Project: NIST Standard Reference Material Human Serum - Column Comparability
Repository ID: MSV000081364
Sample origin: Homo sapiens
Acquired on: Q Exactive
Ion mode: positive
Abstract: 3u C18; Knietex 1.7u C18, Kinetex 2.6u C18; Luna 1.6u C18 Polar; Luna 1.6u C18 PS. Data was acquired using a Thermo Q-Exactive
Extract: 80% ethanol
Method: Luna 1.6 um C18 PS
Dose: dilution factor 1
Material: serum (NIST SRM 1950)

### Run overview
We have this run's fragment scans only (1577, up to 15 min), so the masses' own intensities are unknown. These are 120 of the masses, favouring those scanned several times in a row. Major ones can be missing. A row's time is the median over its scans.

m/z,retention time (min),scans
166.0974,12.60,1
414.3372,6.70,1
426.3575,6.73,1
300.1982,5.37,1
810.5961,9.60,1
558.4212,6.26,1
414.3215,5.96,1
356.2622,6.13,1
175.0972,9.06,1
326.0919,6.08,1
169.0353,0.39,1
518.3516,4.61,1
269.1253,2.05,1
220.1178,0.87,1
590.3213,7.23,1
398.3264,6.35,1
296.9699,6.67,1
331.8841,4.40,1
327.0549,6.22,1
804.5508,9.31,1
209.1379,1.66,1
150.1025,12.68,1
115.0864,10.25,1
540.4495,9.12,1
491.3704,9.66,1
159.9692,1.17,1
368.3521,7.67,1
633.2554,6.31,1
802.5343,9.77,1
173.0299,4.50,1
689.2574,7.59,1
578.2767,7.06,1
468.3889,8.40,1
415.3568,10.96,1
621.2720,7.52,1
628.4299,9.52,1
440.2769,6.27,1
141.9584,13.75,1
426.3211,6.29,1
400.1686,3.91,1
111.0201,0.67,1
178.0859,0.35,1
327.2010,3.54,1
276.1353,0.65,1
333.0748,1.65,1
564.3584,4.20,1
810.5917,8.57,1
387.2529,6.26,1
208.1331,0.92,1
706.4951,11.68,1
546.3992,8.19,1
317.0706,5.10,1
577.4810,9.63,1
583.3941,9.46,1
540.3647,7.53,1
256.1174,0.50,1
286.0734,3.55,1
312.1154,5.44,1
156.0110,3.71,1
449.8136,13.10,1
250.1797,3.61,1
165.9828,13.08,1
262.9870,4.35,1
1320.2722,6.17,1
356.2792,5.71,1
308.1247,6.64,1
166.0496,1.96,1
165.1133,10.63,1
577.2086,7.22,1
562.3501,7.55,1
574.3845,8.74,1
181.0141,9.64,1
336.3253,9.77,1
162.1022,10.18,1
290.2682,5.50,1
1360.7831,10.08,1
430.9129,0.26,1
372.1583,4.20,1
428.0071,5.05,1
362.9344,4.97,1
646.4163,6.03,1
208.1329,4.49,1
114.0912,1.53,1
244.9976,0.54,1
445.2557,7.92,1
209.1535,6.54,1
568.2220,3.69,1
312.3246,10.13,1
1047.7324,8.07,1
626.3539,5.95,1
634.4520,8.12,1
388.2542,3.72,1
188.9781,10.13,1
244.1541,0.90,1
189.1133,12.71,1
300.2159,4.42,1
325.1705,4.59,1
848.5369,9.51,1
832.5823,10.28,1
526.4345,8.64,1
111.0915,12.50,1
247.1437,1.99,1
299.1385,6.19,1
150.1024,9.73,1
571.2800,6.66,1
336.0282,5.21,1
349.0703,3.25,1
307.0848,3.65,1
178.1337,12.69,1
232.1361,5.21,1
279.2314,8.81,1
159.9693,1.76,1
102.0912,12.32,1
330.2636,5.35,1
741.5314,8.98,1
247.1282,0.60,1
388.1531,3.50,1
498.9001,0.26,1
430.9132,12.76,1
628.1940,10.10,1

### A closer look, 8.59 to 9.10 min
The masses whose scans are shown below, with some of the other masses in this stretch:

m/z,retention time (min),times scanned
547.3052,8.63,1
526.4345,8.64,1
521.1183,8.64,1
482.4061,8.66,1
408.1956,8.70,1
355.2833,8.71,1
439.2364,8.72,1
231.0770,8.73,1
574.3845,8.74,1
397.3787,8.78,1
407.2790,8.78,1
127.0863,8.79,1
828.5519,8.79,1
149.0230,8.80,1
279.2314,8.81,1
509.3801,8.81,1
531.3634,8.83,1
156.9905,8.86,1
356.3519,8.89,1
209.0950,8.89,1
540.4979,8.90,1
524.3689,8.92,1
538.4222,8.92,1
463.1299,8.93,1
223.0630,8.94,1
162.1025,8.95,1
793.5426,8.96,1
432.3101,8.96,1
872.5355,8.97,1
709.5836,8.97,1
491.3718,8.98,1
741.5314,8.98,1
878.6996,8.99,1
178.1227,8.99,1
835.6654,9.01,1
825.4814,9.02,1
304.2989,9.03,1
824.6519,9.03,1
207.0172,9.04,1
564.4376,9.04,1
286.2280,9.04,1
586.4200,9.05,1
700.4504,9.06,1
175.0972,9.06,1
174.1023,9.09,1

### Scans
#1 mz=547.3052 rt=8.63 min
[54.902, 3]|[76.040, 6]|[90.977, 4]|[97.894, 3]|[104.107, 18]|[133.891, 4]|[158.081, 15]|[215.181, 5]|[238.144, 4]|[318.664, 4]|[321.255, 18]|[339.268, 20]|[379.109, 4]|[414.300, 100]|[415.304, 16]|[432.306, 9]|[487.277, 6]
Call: Composition C26H47N2O8S+; not identified further.

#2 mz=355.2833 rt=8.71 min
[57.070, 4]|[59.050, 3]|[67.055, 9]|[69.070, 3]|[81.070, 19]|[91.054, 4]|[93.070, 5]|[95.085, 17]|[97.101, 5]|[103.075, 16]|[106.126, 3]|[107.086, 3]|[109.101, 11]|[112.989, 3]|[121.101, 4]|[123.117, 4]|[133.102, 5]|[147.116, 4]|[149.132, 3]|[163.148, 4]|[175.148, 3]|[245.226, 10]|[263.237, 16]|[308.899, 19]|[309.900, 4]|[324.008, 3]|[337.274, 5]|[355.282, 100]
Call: Composition C21H39O4+; not identified further.
Peak assignments: m/z 57.070 C4H9+; m/z 59.050 C3H7O+; m/z 67.055 C5H7+; m/z 69.070 C5H9+; m/z 81.070 C6H9+; m/z 91.054 C7H7+; m/z 93.070 C7H9+; m/z 95.085 C7H11+; m/z 97.101 C7H13+; m/z 103.075 C5H11O2+; m/z 107.086 C8H11+; m/z 109.101 C8H13+; m/z 121.101 C9H13+; m/z 123.117 C9H15+; m/z 133.102 C10H13+; m/z 147.116 C11H15+; m/z 149.132 C11H17+; m/z 163.148 C12H19+; m/z 175.148 C13H19+; m/z 245.226 C18H29+; m/z 263.237 C18H31O+; m/z 337.274 C21H37O3+; m/z 355.282 precursor

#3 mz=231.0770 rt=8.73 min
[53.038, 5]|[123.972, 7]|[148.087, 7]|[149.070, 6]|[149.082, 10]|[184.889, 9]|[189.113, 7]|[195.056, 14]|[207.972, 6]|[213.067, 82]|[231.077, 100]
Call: Ranked ion formulas (unconfirmed): C10H16O4P+, score 0.67; C12H11N2O3+, score 0.21. If right, neutral C10H15O4P, [M+H]+. Assuming C10H16O4P+: fragment formulas: 213.067 C10H14O3P+, 53.038 C4H5+. Precursor loses H2O to 213.067, 2 H2O to 195.056.

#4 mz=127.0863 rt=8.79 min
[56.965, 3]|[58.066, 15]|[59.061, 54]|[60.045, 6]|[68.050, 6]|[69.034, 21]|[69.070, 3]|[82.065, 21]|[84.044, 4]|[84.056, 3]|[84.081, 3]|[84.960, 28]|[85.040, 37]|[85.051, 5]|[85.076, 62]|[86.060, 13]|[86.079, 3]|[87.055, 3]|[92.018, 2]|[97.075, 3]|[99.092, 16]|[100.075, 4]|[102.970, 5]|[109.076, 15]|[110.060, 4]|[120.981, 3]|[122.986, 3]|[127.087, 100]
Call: Composition C6H11N2O+; not identified further.
Peak assignments: m/z 58.066 C3H8N+; m/z 59.061 C2H7N2+; m/z 60.045 C2H6NO+; m/z 68.050 C4H6N+; m/z 69.034 C4H5O+; m/z 69.070 C5H9+; m/z 82.065 C5H8N+; m/z 84.044 C4H6NO+; m/z 84.081 C5H10N+; m/z 85.040 C3H5N2O+; m/z 85.076 C4H9N2+; m/z 86.060 C4H8NO+; m/z 87.055 C3H7N2O+; m/z 97.075 C5H9N2+; m/z 99.092 C5H11N2+; m/z 100.075 C5H10NO+; m/z 109.076 C6H9N2+; m/z 110.060 C6H8NO+; m/z 127.087 precursor

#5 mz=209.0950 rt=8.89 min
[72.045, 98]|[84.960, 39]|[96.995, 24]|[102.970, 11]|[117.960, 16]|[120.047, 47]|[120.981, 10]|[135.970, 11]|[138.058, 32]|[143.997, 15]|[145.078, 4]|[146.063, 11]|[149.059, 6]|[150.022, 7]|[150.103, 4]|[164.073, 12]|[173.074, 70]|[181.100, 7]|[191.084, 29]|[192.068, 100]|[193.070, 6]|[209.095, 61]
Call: Ranked ion formulas (unconfirmed): C7H17N2O3S+, score 0.79. If right, neutral C7H16N2O3S, [M+H]+. Assuming C7H17N2O3S+: fragments: 192.068 C7H14NO3S+, 191.084 C7H15N2O2S+, 181.100 C6H17N2O2S+, 173.074 C7H13N2OS+, 164.073 C6H14NO2S+, 150.022 C4H8NO3S+, 146.063 C6H12NOS+, 145.078 C6H13N2S+, 138.058 C4H12NO2S+, 120.047 C4H10NOS+, 96.995 CH5O3S+, 72.045 C3H6NO+. Precursor loses NH3 to 192.068, H2O to 191.084, 2 H2O to 173.074, CH3NO to 164.073.

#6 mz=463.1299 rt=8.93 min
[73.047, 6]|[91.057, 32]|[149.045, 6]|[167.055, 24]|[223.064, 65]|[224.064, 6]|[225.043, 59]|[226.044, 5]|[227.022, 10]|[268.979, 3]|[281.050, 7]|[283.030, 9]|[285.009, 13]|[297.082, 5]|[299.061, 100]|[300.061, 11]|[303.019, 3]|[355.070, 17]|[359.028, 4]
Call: Likely siloxane background ion.

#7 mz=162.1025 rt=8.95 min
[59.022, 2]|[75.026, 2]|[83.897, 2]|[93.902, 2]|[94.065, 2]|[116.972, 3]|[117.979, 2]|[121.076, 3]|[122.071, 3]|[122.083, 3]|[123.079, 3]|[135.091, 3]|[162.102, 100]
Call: Composition C9H12N3+; not identified further.
Peak assignments: m/z 94.065 C6H8N+; m/z 121.076 C7H9N2+; m/z 122.071 C6H8N3+; m/z 122.083 C7H10N2+•; m/z 123.079 C6H9N3+•; m/z 135.091 C8H11N2+; m/z 162.102 precursor

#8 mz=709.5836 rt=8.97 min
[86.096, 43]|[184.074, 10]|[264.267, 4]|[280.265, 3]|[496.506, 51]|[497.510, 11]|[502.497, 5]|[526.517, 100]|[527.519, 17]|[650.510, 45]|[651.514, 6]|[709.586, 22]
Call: Ranked ion formulas (unconfirmed): C38H82N2O7P+, score 0.17. Precursor loses C3H9N to 650.510. Low-mass fragments fit 86.096 C5H12N+.

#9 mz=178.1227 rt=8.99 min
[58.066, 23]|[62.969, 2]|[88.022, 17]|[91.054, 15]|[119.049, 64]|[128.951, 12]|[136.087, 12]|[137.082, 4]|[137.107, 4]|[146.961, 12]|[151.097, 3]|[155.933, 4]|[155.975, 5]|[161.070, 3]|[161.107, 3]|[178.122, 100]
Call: Composition C11H16NO+; not identified further.
Peak assignments: m/z 58.066 C3H8N+; m/z 91.054 C7H7+; m/z 119.049 C8H7O+; m/z 178.122 precursor
Chance of each structure for C11H16NO [M]+: trimethyl(phenacyl)azanium, C[N+](C)(C)CC(=O)c1ccccc1 (0.40); (2-formylphenyl)methyl-trimethylazanium, C[N+](C)(C)Cc1ccccc1C=O (0.14); (3-formylphenyl)methyl-trimethylazanium, C[N+](C)(C)Cc1cccc(C=O)c1 (0.10); (4-formylphenyl)methyl-trimethylazanium, C[N+](C)(C)Cc1ccc(C=O)cc1 (0.03); not listed (0.33)

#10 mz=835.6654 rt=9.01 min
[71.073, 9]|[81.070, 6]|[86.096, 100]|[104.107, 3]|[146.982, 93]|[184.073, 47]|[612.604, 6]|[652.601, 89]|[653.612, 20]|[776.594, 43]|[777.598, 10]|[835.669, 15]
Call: Likely formula C47H93N2O6P ([M+Na]+, ion C47H93N2NaO6P+).
Peak assignments: m/z 81.070 C6H9+; m/z 86.096 C5H12N+; m/z 146.982 C2H5NaO4P+; m/z 612.604 C40H79NNaO+; m/z 776.594 C44H84NNaO6P+; m/z 835.669 precursor

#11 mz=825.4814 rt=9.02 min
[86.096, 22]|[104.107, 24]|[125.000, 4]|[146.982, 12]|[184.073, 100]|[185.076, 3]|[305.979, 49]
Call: Low-mass fragments fit 104.107 C5H14NO+, 86.096 C5H12N+. Commonly read as 104.107 (choline), though other structures fit.

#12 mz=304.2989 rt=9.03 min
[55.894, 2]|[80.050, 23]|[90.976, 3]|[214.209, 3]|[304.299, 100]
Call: Composition C21H38N+; not identified further. Class: Pyridines and derivatives.
Peak assignments: m/z 80.050 C5H6N+; m/z 304.299 precursor

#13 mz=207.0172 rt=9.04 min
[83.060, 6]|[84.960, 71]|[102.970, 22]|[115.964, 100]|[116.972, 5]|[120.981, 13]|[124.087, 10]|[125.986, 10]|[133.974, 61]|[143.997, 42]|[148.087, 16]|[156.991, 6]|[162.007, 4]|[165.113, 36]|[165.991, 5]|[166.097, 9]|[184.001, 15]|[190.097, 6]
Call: Likely inorganic or metal-containing ion.

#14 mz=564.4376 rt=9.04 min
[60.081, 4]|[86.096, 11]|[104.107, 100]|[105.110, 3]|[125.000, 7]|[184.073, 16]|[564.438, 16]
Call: Likely formula C30H62NO6P ([M+H]+, ion C30H63NO6P+). Class: Glycerophospholipids.
Peak assignments: m/z 60.081 C3H10N+; m/z 86.096 C5H12N+; m/z 104.107 C5H14NO+; m/z 125.000 C2H6O4P+; m/z 184.073 C5H15NO4P+; m/z 564.438 precursor

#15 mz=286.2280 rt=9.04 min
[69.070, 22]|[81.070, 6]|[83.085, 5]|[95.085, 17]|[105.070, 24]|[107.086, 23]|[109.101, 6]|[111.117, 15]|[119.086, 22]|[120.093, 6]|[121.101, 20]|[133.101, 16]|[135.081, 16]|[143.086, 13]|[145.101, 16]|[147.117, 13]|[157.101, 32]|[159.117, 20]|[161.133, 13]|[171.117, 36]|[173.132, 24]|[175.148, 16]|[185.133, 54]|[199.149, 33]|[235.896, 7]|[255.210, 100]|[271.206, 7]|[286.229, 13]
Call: Low-mass fragments fit 173.132 C13H17+, 171.117 C13H15+, 161.133 C12H17+, 159.117 C12H15+, 157.101 C12H13+, 147.117 C11H15+, 145.101 C11H13+, 143.086 C11H11+, 133.101 C10H13+, 121.101 C9H13+, 119.086 C9H11+, 111.117 C8H15+, 109.101 C8H13+, 107.086 C8H11+, 105.070 C8H9+, 95.085 C7H11+, 83.085 C6H11+, 81.070 C6H9+, 69.070 C5H9+.

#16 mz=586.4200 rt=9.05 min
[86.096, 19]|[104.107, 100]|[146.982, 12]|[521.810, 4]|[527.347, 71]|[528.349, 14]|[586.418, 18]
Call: Elutes with scan 14, and together they fit one molecule, C30H62NO6P, as [M+H]+ there and [M+Na]+ here. Probably LPC O-22:1, C30H62NO6P, as [M+Na]+.
Peak assignments: m/z 86.096 C5H12N+; m/z 104.107 C5H14NO+; m/z 146.982 C2H5NaO4P+; m/z 527.347 C27H53NaO6P+; m/z 586.418 precursor

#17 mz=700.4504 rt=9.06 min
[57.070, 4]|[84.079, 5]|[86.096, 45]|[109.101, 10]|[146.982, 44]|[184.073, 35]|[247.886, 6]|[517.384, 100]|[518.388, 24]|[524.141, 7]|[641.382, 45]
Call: Tentatively the lipid PC 27:1;O (C35H68NO9P, [M+Na]+).
Peak assignments: m/z 57.070 C4H9+; m/z 86.096 C5H12N+; m/z 109.101 C8H13+; m/z 146.982 C2H5NaO4P+; m/z 517.384 C30H54NaO5+

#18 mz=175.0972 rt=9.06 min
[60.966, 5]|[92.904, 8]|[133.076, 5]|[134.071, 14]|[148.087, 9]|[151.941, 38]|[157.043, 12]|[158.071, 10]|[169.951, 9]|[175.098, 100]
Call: Tentative composition C9H11N4+.

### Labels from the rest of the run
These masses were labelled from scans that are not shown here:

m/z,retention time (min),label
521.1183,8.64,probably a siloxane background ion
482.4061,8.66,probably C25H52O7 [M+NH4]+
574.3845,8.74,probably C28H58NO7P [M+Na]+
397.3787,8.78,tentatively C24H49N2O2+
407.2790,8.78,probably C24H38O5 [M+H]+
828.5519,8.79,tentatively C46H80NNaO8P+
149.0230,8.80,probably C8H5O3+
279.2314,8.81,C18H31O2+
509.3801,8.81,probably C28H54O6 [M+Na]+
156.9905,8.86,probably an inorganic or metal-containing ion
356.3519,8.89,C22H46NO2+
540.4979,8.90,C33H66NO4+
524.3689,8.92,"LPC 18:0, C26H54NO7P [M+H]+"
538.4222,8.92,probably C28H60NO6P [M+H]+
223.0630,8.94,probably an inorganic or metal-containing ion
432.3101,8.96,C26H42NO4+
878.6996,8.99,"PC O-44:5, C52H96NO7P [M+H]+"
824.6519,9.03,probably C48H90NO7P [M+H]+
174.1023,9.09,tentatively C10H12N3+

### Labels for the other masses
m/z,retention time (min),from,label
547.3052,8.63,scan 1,probably C26H47N2O8S+
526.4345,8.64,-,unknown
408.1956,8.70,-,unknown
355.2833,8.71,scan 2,C21H39O4+
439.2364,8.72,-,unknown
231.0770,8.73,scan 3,unknown
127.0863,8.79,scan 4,C6H11N2O+
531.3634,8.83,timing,probably [M+2Na-H]+ of the molecule that gives 509.3801 (C28H54O6)
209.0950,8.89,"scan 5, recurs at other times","unknown (perhaps background, or a peak's tail)"
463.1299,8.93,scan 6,probably a siloxane background ion
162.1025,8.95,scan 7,C9H12N3+
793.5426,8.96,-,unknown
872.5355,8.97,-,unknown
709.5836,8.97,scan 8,unknown
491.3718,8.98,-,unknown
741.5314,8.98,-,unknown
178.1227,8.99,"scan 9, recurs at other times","C11H16NO+ (perhaps background, or a peak's tail)"
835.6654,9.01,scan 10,probably C47H93N2O6P [M+Na]+
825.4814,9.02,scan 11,unknown
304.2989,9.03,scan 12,C21H38N+
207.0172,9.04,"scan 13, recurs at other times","probably an inorganic or metal-containing ion (perhaps background, or a peak's tail)"
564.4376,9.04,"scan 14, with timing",probably [M+H]+ of the molecule that gives 586.4200 (likely LPC O-22:1)
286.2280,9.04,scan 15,unknown
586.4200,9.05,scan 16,"likely LPC O-22:1, C30H62NO6P [M+Na]+"
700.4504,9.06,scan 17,"tentatively PC 27:1;O, C35H68NO9P [M+Na]+"
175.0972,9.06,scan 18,tentatively C9H11N4+

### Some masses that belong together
- At 8.81 min, 2 masses probably come from one molecule, C28H54O6: 509.3801 [M+Na]+ and 531.3634 [M+2Na-H]+.
- At 9.05 min, 2 masses probably come from one molecule, likely LPC O-22:1 (C30H62NO6P): 586.4200 [M+Na]+ and 564.4376 [M+H]+.